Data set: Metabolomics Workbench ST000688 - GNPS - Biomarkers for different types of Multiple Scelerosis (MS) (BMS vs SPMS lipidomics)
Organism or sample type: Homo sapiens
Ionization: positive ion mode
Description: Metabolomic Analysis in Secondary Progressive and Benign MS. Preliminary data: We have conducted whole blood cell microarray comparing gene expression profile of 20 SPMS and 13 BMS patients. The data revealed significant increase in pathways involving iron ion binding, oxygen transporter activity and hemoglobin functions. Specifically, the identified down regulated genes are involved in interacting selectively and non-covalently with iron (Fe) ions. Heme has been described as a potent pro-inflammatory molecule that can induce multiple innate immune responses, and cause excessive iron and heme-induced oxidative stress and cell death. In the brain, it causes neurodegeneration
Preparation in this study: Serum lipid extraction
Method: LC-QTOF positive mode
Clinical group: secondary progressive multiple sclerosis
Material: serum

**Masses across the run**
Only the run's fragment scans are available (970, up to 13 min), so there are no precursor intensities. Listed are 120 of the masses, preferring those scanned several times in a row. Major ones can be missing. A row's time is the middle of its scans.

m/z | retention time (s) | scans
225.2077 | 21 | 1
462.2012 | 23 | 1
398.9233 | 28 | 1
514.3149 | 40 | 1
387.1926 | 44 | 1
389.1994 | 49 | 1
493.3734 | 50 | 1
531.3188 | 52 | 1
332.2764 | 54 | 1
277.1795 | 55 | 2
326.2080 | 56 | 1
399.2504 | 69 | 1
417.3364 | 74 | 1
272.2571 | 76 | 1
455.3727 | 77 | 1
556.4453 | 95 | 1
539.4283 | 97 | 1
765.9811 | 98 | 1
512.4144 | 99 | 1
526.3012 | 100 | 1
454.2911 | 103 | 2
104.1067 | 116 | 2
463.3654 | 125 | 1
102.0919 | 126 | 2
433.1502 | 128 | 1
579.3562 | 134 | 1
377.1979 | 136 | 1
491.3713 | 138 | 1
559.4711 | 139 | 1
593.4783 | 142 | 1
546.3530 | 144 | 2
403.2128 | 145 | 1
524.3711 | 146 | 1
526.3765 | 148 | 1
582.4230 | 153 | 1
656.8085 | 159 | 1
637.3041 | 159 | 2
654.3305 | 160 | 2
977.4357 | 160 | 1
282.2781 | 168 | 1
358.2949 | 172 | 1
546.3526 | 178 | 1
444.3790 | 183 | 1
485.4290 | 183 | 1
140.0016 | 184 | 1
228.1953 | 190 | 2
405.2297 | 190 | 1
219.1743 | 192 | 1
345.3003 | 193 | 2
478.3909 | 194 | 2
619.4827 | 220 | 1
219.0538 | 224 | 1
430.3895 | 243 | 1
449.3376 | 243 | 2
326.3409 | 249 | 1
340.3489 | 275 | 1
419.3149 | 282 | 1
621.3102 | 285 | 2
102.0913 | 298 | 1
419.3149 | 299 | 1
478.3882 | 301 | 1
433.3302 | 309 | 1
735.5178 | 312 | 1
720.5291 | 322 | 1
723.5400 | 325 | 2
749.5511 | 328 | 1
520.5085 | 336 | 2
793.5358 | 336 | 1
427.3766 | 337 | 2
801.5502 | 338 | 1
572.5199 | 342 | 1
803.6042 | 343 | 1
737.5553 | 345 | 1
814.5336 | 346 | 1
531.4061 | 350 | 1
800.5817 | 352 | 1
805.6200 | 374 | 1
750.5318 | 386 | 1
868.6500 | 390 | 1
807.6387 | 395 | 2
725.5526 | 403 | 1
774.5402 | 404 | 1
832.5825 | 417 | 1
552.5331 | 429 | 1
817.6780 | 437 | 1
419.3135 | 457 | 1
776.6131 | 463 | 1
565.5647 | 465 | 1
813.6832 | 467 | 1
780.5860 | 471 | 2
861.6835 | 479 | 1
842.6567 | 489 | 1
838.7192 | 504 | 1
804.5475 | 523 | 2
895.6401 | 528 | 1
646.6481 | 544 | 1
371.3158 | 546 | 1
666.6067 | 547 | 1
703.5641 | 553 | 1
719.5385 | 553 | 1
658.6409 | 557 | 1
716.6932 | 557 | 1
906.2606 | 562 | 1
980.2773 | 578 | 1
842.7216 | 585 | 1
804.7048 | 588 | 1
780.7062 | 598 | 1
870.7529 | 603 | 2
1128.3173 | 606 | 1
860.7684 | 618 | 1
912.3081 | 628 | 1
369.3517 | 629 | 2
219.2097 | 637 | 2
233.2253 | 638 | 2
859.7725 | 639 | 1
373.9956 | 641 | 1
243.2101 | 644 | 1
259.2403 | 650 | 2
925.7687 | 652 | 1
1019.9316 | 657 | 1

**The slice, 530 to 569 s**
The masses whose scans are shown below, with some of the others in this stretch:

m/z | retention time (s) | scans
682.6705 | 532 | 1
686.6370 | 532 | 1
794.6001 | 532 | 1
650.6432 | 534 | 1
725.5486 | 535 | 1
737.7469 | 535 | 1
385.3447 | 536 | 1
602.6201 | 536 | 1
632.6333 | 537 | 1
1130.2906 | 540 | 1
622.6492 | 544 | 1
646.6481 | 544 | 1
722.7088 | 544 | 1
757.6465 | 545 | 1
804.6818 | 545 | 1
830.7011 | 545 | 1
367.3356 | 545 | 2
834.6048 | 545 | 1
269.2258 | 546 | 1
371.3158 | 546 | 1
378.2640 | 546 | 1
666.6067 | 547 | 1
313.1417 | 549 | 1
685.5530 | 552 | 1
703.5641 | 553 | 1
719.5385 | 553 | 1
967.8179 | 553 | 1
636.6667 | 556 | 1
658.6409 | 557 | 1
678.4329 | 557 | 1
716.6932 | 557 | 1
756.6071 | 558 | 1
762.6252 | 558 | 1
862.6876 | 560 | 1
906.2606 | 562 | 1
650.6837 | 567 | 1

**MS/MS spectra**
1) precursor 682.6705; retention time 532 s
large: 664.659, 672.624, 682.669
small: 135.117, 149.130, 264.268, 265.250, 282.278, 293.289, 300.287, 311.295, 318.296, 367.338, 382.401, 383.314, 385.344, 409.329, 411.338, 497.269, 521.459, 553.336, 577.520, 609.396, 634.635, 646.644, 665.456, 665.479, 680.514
Composition C43H88NO4+; not identified further.

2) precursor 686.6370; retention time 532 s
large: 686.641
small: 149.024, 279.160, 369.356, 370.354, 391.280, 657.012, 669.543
Best ion formula, uncertain: C43H85NNaO3+. This ion alone may not settle the call.

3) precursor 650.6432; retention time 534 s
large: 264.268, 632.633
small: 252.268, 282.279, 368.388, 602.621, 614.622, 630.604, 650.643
[M+H]+ of Cer 18:1;O2/24:0, C42H83NO3 (rule-based lipid annotation).
Peaks: 252.268: C17H34N+; 264.268: C18H34N+; 282.279: C18H36NO+; 614.622: C42H80NO+ (loss of 2 H2O); 632.633: C42H82NO2+ (loss of H2O); 650.643: C42H84NO3+ (precursor)

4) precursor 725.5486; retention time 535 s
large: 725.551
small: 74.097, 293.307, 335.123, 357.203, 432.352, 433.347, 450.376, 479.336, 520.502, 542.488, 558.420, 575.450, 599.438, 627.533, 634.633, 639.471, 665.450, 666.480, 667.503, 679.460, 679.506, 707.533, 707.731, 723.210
Mass differences fit C3H9N to 666.480. Low-mass fragments fit 74.097 C4H12N+.

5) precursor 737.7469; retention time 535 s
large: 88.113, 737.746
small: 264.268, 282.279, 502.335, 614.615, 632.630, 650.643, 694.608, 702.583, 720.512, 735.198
Low-mass fragments fit 88.113 C5H14N+. Tentative formulas, best first: C47H97N2O3+ 0.44.

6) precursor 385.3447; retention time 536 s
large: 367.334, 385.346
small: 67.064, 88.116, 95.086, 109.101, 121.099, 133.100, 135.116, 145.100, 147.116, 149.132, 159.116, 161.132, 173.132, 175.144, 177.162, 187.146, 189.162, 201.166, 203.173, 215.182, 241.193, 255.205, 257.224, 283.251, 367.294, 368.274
Composition C27H45O+; not identified further.
Candidates for C27H44O [M+H]+, with the chance of each: CC(CO)CCCC(C)C1CCC2C3=CC=C4CCCCC4(C)C3CCC21C: 10%; CC(C)C(=O)CCC(C)C1CCC2C3CCC4CC=CCC4(C)C3CCC12C: 8%; CC(C)CCCC(C)C1CC(=O)C2C3CC=C4CCCCC4(C)C3CCC12C: 3%; not listed: 79%
Peaks: 95.086: C7H11+; 109.101: C8H13+; 133.100: C10H13+; 135.116: C10H15+; 145.100: C11H13+; 147.116: C11H15+; 149.132: C11H17+; 159.116: C12H15+; 161.132: C12H17+; 173.132: C13H17+; 241.193: C18H25+; 367.334: C27H43+ (loss of H2O); 385.346: C27H45O+ (precursor)

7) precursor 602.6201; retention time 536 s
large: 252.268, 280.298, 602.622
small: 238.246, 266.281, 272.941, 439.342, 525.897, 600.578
Tentative formulas, best first: C41H80NO+ 0.46.

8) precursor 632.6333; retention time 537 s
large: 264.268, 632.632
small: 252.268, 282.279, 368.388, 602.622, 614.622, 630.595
Appears at about the same time as scan 3, and the two masses fit one molecule, C42H83NO3, as [M+H]+ there and [M+H-H2O]+ here. So this ion is probably C42H82NO2+.
Peaks: 252.268: C17H34N+; 264.268: C18H34N+; 282.279: C18H36NO+; 602.622: C41H80NO+ (loss of CH2O); 614.622: C42H80NO+ (loss of H2O); 632.632: C42H82NO2+ (precursor)

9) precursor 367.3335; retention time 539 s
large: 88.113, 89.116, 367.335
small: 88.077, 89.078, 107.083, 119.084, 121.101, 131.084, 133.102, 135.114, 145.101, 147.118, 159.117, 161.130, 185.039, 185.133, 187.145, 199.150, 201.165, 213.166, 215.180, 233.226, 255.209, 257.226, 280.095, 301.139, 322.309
Low-mass fragments fit 159.117 C12H15+, 145.101 C11H13+, 88.113 C5H14N+.

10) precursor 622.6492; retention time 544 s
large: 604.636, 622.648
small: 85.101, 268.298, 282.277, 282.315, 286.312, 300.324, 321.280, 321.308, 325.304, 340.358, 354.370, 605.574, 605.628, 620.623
Likely formula C41H83NO2 ([M+H]+, ion C41H84NO2+).
Candidates for C41H83NO2 [M+H]+, with the chance of each: CCCCCCCCCCCCCCCCCCCCCCC(=O)NC(C)C(O)CCCCCCCCCCCCCCC (in silico): 11%; not listed: 89%
Peaks: 268.298: C18H38N+; 282.315: C19H40N+; 300.324: C19H42NO+; 340.358: C22H46NO+; 354.370: C23H48NO+; 604.636: C41H82NO+ (loss of H2O); 622.648: C41H84NO2+ (precursor)

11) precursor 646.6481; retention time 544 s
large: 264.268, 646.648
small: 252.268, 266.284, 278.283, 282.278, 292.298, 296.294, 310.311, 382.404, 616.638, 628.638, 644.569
Level 3: Cer 43:1;O2 | C43H85NO3 | [M+H-H2O]+.
Peaks: 252.268: C17H34N+; 264.268: C18H34N+; 266.284: C18H36N+; 278.283: C19H36N+; 282.278: C18H36NO+; 292.298: C20H38N+; 296.294: C19H38NO+; 382.404: C25H52NO+; 616.638: C42H82NO+ (loss of CH2O); 628.638: C43H82NO+ (loss of H2O); 646.648: C43H84NO2+ (precursor)

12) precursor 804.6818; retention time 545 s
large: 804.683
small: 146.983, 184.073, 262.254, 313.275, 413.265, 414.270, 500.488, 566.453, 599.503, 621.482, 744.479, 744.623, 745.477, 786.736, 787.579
Likely formula C46H94NO7P ([M+H]+, ion C46H95NO7P+).
Peaks: 184.073: C5H15NO4P+; 262.254: C18H32N+; 313.275: C19H37O3+; 413.265: C19H42O7P+; 621.482: C34H70O7P+; 744.623: C43H87NO6P+ (loss of C3H8O); 804.683: C46H95NO7P+ (precursor)

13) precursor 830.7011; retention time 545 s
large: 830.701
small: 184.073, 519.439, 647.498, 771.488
Probably PC O-40:1, C48H96NO7P, as [M+H]+.
Peaks: 184.073: C5H15NO4P+; 647.498: C36H72O7P+; 830.701: C48H97NO7P+ (precursor)

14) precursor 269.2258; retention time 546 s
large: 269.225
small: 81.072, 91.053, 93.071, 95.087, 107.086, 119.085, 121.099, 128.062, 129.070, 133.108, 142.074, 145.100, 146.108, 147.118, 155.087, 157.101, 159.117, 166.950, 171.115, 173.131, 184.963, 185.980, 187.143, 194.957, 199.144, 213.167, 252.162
Composition C20H29+; not identified further.

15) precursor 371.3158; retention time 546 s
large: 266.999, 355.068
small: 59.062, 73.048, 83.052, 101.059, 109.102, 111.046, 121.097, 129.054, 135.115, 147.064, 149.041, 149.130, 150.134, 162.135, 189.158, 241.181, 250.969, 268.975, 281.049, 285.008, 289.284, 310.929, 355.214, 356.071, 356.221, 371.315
Composition C22H43O4+; not identified further.

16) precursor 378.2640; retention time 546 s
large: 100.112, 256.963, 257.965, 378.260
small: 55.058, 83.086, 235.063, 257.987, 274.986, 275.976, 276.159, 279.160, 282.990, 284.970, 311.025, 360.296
Low-mass fragments fit 100.112 C6H14N+, 83.086 C6H11+.

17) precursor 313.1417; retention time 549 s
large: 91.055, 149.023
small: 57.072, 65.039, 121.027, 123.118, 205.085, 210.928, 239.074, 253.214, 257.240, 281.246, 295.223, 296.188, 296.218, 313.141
Composition C19H21O4+; not identified further. May be an in-source fragment.
Peaks: 91.055: C7H7+; 149.023: C8H5O3+; 205.085: C12H13O3+; 313.141: C19H21O4+ (precursor)

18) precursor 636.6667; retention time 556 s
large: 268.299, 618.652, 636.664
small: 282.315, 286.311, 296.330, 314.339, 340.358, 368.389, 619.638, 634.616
[M+H]+ of C42H85NO2; a weak lead is N-[(2S,3R)-3-hydroxyoctadecan-2-yl]tetracosanamide, CCCCCCCCCCCCCCCCCCCCCCCC(=O)NC(C)C(O)CCCCCCCCCCCCCCC or something close to it.
Peaks: 268.299: C18H38N+; 286.311: C18H40NO+; 296.330: C20H42N+; 368.389: C24H50NO+; 618.652: C42H84NO+ (loss of H2O); 636.664: C42H86NO2+ (precursor)

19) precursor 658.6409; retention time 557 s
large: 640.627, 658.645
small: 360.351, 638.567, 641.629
Composition C42H85NNaO2+; not identified further. This ion alone may not settle the call.

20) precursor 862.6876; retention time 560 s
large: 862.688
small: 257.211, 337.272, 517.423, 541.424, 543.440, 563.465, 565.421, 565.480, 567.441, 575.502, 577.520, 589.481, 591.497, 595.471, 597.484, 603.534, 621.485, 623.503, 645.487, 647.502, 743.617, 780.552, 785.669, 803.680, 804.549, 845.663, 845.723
[M+NH4]+ of TG 52:9, C55H88O6 (rule-based lipid annotation).
Peaks: 257.211: C15H29O3+; 337.272: C21H37O3+; 517.423: C33H57O4+; 541.424: C35H57O4+; 543.440: C35H59O4+; 563.465: C35H63O5+; 565.421: C37H57O4+; 565.480: C35H65O5+; 567.441: C37H59O4+; 575.502: C37H67O4+; 577.520: C37H69O4+; 589.481: C37H65O5+; 591.497: C37H67O5+; 595.471: C39H63O4+; 597.484: C39H65O4+; 603.534: C39H71O4+; 621.485: C41H65O4+; 623.503: C41H67O4+; 645.487: C43H65O4+; 647.502: C43H67O4+; 785.669: C50H89O6+ (loss of C5H3N); 803.680: C53H89NO4+•; 845.663: C55H89O6+ (loss of NH3); 862.688: C55H92NO6+ (precursor)

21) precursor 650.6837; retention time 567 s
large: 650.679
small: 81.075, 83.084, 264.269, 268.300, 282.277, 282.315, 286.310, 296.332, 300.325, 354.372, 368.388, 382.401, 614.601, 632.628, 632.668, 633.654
Likely formula C43H87NO2 ([M+H]+, ion C43H88NO2+). Class: Sphingolipids.
Candidates for C43H87NO2 [M+H]+, with the chance of each: CCCCCCCCCCCCCCCCCCCCCCCC(=O)NC(CC)C(O)CCCCCCCCCCCCCCC (in silico): 8%; CCCCCCCCCCCCCCCCCCCCCCCC(=O)NC(C)C(O)CCCCCCCCCCCCCCCC (in silico): 7%; not listed: 85%
Peaks: 264.269: C18H34N+; 268.300: C18H38N+; 282.315: C19H40N+; 286.310: C18H40NO+; 296.332: C20H42N+; 300.325: C19H42NO+; 368.388: C24H50NO+; 632.668: C43H86NO+ (loss of H2O); 633.654: C43H85O2+ (loss of NH3); 650.679: C43H88NO2+ (precursor)

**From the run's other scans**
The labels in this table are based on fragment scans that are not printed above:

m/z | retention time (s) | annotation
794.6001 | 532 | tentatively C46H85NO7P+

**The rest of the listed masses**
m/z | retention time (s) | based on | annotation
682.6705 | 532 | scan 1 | probably C43H88NO4+
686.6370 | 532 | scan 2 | tentatively C43H85NNaO3+
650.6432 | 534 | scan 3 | Cer 18:1;O2/24:0, C42H83NO3 [M+H]+
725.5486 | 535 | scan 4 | no label
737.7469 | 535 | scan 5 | no label
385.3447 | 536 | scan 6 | C27H45O+
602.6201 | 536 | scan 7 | no label
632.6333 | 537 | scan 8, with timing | probably [M+H-H2O]+ of the molecule that gives 650.6432 (Cer 18:1;O2/24:0)
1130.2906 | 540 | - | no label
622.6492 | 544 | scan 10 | probably C41H83NO2 [M+H]+
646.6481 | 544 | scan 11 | Cer 43:1;O2, C43H85NO3 [M+H-H2O]+
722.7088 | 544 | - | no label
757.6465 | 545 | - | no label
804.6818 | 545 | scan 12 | probably C46H94NO7P [M+H]+
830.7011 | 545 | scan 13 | likely PC O-40:1, C48H96NO7P [M+H]+
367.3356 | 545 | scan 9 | no label
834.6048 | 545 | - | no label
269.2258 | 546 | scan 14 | probably C20H29+
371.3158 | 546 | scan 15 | probably C22H43O4+
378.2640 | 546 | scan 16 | no label
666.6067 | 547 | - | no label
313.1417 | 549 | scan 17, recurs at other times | C19H21O4+ (perhaps background, or a peak's tail)
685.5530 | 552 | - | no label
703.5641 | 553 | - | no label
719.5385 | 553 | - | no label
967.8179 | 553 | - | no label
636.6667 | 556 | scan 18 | tentatively N-[(2S,3R)-3-hydroxyoctadecan-2-yl]tetracosanamide or an isomer, C42H85NO2 [M+H]+
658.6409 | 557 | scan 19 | probably C42H85NNaO2+
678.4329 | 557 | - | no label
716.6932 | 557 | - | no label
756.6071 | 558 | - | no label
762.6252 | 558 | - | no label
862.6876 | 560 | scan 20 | TG 52:9, C55H88O6 [M+NH4]+
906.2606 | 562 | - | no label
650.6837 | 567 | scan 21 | probably C43H87NO2 [M+H]+

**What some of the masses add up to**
- At 534 s, 2 masses probably come from one molecule, Cer 18:1;O2/24:0 (C42H83NO3): 650.6432 [M+H]+ and 632.6333 [M+H-H2O]+.